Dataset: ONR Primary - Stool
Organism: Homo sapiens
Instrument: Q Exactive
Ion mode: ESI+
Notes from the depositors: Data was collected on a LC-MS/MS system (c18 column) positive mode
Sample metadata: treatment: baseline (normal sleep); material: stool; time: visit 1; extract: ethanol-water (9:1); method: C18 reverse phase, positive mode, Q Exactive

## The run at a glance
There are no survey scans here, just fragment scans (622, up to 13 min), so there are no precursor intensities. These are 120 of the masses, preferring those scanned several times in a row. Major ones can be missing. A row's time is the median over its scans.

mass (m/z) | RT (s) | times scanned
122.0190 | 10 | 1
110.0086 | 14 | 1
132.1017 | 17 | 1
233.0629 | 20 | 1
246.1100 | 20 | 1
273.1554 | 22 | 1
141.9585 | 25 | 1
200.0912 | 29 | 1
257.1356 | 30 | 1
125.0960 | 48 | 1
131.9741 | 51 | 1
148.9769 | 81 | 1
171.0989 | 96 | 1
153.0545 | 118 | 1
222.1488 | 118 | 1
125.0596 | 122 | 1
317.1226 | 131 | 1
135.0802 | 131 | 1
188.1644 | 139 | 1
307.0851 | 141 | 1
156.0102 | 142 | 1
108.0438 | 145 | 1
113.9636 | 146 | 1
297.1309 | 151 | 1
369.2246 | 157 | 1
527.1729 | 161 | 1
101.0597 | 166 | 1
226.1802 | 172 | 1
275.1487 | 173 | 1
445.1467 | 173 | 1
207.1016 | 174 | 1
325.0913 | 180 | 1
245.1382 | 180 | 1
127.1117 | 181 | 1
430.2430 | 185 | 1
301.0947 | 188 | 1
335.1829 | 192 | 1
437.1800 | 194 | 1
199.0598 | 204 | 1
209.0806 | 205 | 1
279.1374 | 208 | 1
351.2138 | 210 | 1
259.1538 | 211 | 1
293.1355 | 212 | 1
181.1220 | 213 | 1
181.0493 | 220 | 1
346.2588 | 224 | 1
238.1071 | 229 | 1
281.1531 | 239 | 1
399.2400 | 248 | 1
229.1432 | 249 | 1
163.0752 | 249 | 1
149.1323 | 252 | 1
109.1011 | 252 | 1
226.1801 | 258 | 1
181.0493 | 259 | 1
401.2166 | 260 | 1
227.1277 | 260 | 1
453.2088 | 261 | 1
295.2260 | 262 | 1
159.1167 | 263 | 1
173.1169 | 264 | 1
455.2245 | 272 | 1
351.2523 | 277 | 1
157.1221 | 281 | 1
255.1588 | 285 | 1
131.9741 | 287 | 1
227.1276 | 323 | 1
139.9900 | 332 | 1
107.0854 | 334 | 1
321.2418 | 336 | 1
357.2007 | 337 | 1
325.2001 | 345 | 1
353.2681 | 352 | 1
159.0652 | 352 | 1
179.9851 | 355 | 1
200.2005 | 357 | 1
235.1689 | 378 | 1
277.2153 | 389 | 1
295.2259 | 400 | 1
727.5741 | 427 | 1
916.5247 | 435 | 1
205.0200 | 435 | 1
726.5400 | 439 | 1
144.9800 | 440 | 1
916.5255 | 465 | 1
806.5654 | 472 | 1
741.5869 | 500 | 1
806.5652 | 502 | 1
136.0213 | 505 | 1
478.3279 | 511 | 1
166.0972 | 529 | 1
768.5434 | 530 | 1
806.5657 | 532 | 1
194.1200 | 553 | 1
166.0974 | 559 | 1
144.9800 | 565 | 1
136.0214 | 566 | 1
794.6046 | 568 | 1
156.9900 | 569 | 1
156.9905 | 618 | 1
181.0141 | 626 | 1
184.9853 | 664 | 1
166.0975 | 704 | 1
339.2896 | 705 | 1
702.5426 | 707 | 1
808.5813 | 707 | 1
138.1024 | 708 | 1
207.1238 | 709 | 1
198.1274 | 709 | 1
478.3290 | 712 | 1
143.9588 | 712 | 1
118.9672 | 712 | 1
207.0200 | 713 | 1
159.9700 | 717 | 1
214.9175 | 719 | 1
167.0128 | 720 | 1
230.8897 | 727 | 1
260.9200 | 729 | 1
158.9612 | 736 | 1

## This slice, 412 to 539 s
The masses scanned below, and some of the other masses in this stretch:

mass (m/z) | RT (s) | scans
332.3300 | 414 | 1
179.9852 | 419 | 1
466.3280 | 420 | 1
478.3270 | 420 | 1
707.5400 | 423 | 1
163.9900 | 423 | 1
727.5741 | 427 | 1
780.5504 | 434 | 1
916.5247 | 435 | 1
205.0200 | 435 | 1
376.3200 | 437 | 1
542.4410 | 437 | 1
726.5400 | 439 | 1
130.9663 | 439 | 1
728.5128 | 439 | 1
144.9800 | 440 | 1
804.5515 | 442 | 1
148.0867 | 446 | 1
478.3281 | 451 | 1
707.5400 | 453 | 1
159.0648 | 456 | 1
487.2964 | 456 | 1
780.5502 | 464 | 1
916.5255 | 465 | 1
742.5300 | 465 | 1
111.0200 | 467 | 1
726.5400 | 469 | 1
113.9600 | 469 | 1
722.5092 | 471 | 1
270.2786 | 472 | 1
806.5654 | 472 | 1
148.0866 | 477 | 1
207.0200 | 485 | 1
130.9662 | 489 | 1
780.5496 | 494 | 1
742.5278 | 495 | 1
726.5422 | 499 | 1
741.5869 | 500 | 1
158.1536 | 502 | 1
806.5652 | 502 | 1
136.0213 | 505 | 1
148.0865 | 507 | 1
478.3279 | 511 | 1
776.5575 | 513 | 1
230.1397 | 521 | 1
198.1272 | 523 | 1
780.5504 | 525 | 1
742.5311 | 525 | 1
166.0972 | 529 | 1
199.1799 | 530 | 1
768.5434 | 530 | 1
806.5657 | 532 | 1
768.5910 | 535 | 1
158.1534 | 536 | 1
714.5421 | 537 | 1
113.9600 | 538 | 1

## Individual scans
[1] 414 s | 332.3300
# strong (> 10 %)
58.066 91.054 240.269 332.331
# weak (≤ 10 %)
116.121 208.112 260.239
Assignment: Benzyl-dimethyl-tetradecylammonium, CCCCCCCCCCCCCC[N+](C)(C)Cc1ccccc1 or a close isomer (C23H42N, [M]+). Likely class: Benzene and substituted derivatives.
Annotated peaks: 332.331 C23H42N+ (precursor); 240.269 C16H34N+ loss of C7H8; 91.054 C7H7+; 58.066 C3H8N+

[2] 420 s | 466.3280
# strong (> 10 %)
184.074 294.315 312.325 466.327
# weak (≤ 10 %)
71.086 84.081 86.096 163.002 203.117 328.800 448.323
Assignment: Ion C23H49NO6P+, likely [M+H]+ of C23H48NO6P; structure open.
Annotated peaks: 466.327 C23H49NO6P+ (precursor); 312.325 C20H42NO+ loss of C3H7O5P; 294.315 C20H40N+ loss of C3H9O6P; 184.074 C5H15NO4P+; 86.096 C5H12N+; 84.081 C5H10N+; 71.086 C5H11+

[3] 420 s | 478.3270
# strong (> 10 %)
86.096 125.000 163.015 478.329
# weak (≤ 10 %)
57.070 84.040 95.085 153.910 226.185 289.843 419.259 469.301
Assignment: Composition C24H49NO6P+; not identified further.
Annotated peaks: 478.329 C24H49NO6P+ (precursor); 163.015 C5H8O4P+; 125.000 C2H6O4P+; 95.085 C7H11+; 86.096 C5H12N+; 57.070 C4H9+

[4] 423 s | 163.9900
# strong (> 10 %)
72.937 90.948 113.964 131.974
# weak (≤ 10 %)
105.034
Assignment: Likely inorganic or metal-containing ion.

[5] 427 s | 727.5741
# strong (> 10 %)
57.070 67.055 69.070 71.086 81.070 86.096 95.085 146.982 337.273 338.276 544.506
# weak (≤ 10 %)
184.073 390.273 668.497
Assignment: Small ions: 95.085 C7H11+, 86.096 C5H12N+, 81.070 C6H9+, 71.086 C5H11+, 69.070 C5H9+, 67.055 C5H7+, 57.070 C4H9+. Ranked ion formulas (unconfirmed): C39H81N2NaO6P+ 0.10.

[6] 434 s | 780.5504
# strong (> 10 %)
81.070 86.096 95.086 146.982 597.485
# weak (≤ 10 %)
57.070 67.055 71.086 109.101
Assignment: Ion C42H80NNaO8P+, likely [M+Na]+ of C42H80NO8P; structure open.
Annotated peaks: 146.982 C2H5NaO4P+; 109.101 C8H13+; 95.086 C7H11+; 86.096 C5H12N+; 81.070 C6H9+; 71.086 C5H11+; 67.055 C5H7+; 57.070 C4H9+

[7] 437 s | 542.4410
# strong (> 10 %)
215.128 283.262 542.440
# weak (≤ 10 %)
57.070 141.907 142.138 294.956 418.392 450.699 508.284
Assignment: Ranked ion formulas (unconfirmed): C31H60NO6+ 0.80. If C31H60NO6+: fragments: 283.262 C18H35O2+, 215.128 C11H19O4+, 57.070 C4H9+.

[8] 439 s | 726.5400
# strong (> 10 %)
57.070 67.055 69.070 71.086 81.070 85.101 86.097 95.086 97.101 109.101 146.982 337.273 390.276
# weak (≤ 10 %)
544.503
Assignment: Composition C41H77NO7P+; not identified further.
Annotated peaks: 390.276 C20H41NO4P+; 337.273 C21H37O3+; 109.101 C8H13+; 97.101 C7H13+; 95.086 C7H11+; 86.097 C5H12N+; 85.101 C6H13+; 81.070 C6H9+; 71.086 C5H11+; 69.070 C5H9+; 67.055 C5H7+; 57.070 C4H9+

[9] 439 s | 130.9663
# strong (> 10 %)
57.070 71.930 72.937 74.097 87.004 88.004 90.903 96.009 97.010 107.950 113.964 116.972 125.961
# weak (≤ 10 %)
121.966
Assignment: Likely inorganic or metal-containing ion.

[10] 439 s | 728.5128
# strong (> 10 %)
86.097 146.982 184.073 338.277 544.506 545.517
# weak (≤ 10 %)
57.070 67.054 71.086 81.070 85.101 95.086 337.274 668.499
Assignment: Small ions: 86.097 C5H12N+, 85.101 C6H13+, 81.070 C6H9+, 71.086 C5H11+.

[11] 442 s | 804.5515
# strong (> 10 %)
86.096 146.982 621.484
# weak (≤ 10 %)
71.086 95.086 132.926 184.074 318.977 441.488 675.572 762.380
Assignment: Ion C44H80NNaO8P+, likely [M+Na]+ of C44H80NO8P; structure open.
Annotated peaks: 146.982 C2H5NaO4P+; 95.086 C7H11+; 86.096 C5H12N+; 71.086 C5H11+

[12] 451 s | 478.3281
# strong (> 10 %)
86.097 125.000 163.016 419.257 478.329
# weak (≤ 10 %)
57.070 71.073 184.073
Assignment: Likely the lipid LPC 16:0 (C24H50NO7P, [M+H-H2O]+).
Annotated peaks: 478.329 C24H49NO6P+ (precursor); 419.257 C21H40O6P+ loss of C3H9N; 184.073 C5H15NO4P+; 163.016 C5H8O4P+; 125.000 C2H6O4P+; 86.097 C5H12N+; 57.070 C4H9+

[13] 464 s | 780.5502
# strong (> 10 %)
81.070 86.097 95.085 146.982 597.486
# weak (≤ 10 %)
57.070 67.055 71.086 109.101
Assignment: Ion C42H80NNaO8P+, likely [M+Na]+ of C42H80NO8P; structure open.
Annotated peaks: 146.982 C2H5NaO4P+; 109.101 C8H13+; 95.085 C7H11+; 86.097 C5H12N+; 81.070 C6H9+; 71.086 C5H11+; 67.055 C5H7+; 57.070 C4H9+

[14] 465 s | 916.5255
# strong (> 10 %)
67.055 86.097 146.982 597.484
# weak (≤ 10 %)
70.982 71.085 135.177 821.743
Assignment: Small ions: 86.097 C5H12N+, 71.085 C5H11+, 67.055 C5H7+.

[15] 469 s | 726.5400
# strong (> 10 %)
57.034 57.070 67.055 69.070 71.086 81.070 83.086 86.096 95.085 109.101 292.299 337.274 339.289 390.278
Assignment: Composition C41H77NO7P+; not identified further.
Annotated peaks: 339.289 C21H39O3+; 337.274 C21H37O3+; 292.299 C20H38N+; 109.101 C8H13+; 95.085 C7H11+; 86.096 C5H12N+; 83.086 C6H11+; 81.070 C6H9+; 71.086 C5H11+; 69.070 C5H9+; 67.055 C5H7+; 57.070 C4H9+; 57.034 C3H5O+

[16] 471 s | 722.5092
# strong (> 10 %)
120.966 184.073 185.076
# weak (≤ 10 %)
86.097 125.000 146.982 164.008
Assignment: Ion formula probably C39H74NNaO7P+. Likely class: Glycerophospholipids.
Annotated peaks: 164.008 C2H8NNaO4P+; 146.982 C2H5NaO4P+; 86.097 C5H12N+

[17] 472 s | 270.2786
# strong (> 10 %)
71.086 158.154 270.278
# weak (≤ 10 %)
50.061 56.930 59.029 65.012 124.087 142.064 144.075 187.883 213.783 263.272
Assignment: Ion formula probably C17H36NO+.

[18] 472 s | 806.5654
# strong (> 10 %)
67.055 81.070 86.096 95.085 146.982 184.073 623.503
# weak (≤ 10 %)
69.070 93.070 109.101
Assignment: Ion C44H82NNaO8P+, likely [M+Na]+ of C44H82NO8P; structure open. Likely class: Glycerophospholipids.
Annotated peaks: 146.982 C2H5NaO4P+; 109.101 C8H13+; 95.085 C7H11+; 93.070 C7H9+; 86.096 C5H12N+; 81.070 C6H9+; 69.070 C5H9+; 67.055 C5H7+

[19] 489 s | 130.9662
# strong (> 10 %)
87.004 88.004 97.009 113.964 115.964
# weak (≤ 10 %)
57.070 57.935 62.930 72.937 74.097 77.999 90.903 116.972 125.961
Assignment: Likely inorganic or metal-containing ion. A better scan would help confirm this.

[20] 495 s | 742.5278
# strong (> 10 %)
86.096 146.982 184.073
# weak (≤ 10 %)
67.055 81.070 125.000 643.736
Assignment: Small ions: 86.096 C5H12N+, 81.070 C6H9+.

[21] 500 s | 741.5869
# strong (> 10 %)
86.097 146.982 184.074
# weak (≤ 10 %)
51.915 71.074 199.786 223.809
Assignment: Ranked ion formulas (unconfirmed): C40H83N2NaO6P+ 0.56. If right, neutral C40H83N2O6P, [M+Na]+. If C40H83N2NaO6P+: fragments: 146.982 C2H5NaO4P+, 86.097 C5H12N+.

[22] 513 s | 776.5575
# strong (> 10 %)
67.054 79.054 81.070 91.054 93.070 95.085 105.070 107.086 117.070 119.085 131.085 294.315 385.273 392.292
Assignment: Composition C45H79NO7P+; not identified further.
Annotated peaks: 392.292 C20H43NO4P+; 385.273 C25H37O3+; 294.315 C20H40N+; 131.085 C10H11+; 119.085 C9H11+; 117.070 C9H9+; 107.086 C8H11+; 105.070 C8H9+; 95.085 C7H11+; 93.070 C7H9+; 91.054 C7H7+; 81.070 C6H9+; 79.054 C6H7+; 67.054 C5H7+

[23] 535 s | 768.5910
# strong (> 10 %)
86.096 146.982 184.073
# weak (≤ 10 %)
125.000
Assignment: Composition C44H83NO7P+; not identified further.
Annotated peaks: 184.073 C5H15NO4P+; 125.000 C2H6O4P+; 86.096 C5H12N+

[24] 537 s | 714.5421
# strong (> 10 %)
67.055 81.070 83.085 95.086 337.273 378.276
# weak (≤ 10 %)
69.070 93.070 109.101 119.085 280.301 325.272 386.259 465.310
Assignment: Composition C40H77NO7P+; not identified further.
Annotated peaks: 378.276 C19H41NO4P+; 337.273 C21H37O3+; 119.085 C9H11+; 109.101 C8H13+; 95.086 C7H11+; 93.070 C7H9+; 83.085 C6H11+; 81.070 C6H9+; 69.070 C5H9+; 67.055 C5H7+

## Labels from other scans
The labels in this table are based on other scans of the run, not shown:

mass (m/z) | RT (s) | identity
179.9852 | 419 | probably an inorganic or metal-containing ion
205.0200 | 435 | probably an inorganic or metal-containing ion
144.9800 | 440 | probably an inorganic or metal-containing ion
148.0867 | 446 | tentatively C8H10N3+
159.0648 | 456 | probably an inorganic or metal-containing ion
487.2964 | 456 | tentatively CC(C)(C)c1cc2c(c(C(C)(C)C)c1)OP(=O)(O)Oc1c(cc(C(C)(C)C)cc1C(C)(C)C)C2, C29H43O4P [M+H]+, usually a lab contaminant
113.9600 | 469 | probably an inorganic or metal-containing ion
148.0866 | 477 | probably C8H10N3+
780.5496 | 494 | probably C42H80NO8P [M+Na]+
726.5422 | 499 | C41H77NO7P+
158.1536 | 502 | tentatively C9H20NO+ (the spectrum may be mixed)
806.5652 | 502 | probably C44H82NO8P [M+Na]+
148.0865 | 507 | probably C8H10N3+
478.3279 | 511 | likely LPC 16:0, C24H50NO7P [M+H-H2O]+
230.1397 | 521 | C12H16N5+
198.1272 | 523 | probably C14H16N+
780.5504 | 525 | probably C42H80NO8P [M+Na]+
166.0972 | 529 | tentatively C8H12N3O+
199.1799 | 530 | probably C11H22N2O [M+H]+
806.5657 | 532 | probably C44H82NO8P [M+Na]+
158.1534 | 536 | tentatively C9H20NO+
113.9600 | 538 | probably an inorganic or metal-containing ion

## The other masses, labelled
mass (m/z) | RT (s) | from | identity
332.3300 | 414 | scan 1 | Benzyl-dimethyl-tetradecylammonium or an isomer, C23H42N [M]+, usually a lab contaminant
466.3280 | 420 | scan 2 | probably C23H48NO6P [M+H]+
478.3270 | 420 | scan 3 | C24H49NO6P+
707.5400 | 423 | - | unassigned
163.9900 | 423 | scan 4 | probably an inorganic or metal-containing ion
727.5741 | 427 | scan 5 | unassigned
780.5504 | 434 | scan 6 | probably C42H80NO8P [M+Na]+
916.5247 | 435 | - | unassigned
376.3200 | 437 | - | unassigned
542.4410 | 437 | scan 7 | unassigned
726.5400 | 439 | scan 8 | C41H77NO7P+
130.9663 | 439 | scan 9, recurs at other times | probably an inorganic or metal-containing ion (perhaps background, or a peak's tail)
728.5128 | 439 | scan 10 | unassigned
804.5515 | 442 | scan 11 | probably C44H80NO8P [M+Na]+
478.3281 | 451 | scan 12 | likely LPC 16:0, C24H50NO7P [M+H-H2O]+
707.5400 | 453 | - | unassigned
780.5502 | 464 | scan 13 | probably C42H80NO8P [M+Na]+
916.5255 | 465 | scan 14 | unassigned
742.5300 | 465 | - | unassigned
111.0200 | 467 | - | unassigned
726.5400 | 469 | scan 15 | C41H77NO7P+
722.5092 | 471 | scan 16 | tentatively C39H74NNaO7P+
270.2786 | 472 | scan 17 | tentatively C17H36NO+
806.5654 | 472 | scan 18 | probably C44H82NO8P [M+Na]+
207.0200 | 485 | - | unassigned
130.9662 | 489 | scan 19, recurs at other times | probably an inorganic or metal-containing ion (perhaps background, or a peak's tail)
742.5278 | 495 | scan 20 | unassigned
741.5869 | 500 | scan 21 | unassigned
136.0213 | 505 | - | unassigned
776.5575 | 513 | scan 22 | C45H79NO7P+
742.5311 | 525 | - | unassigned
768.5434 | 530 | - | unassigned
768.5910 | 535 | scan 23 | C44H83NO7P+
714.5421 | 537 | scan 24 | C40H77NO7P+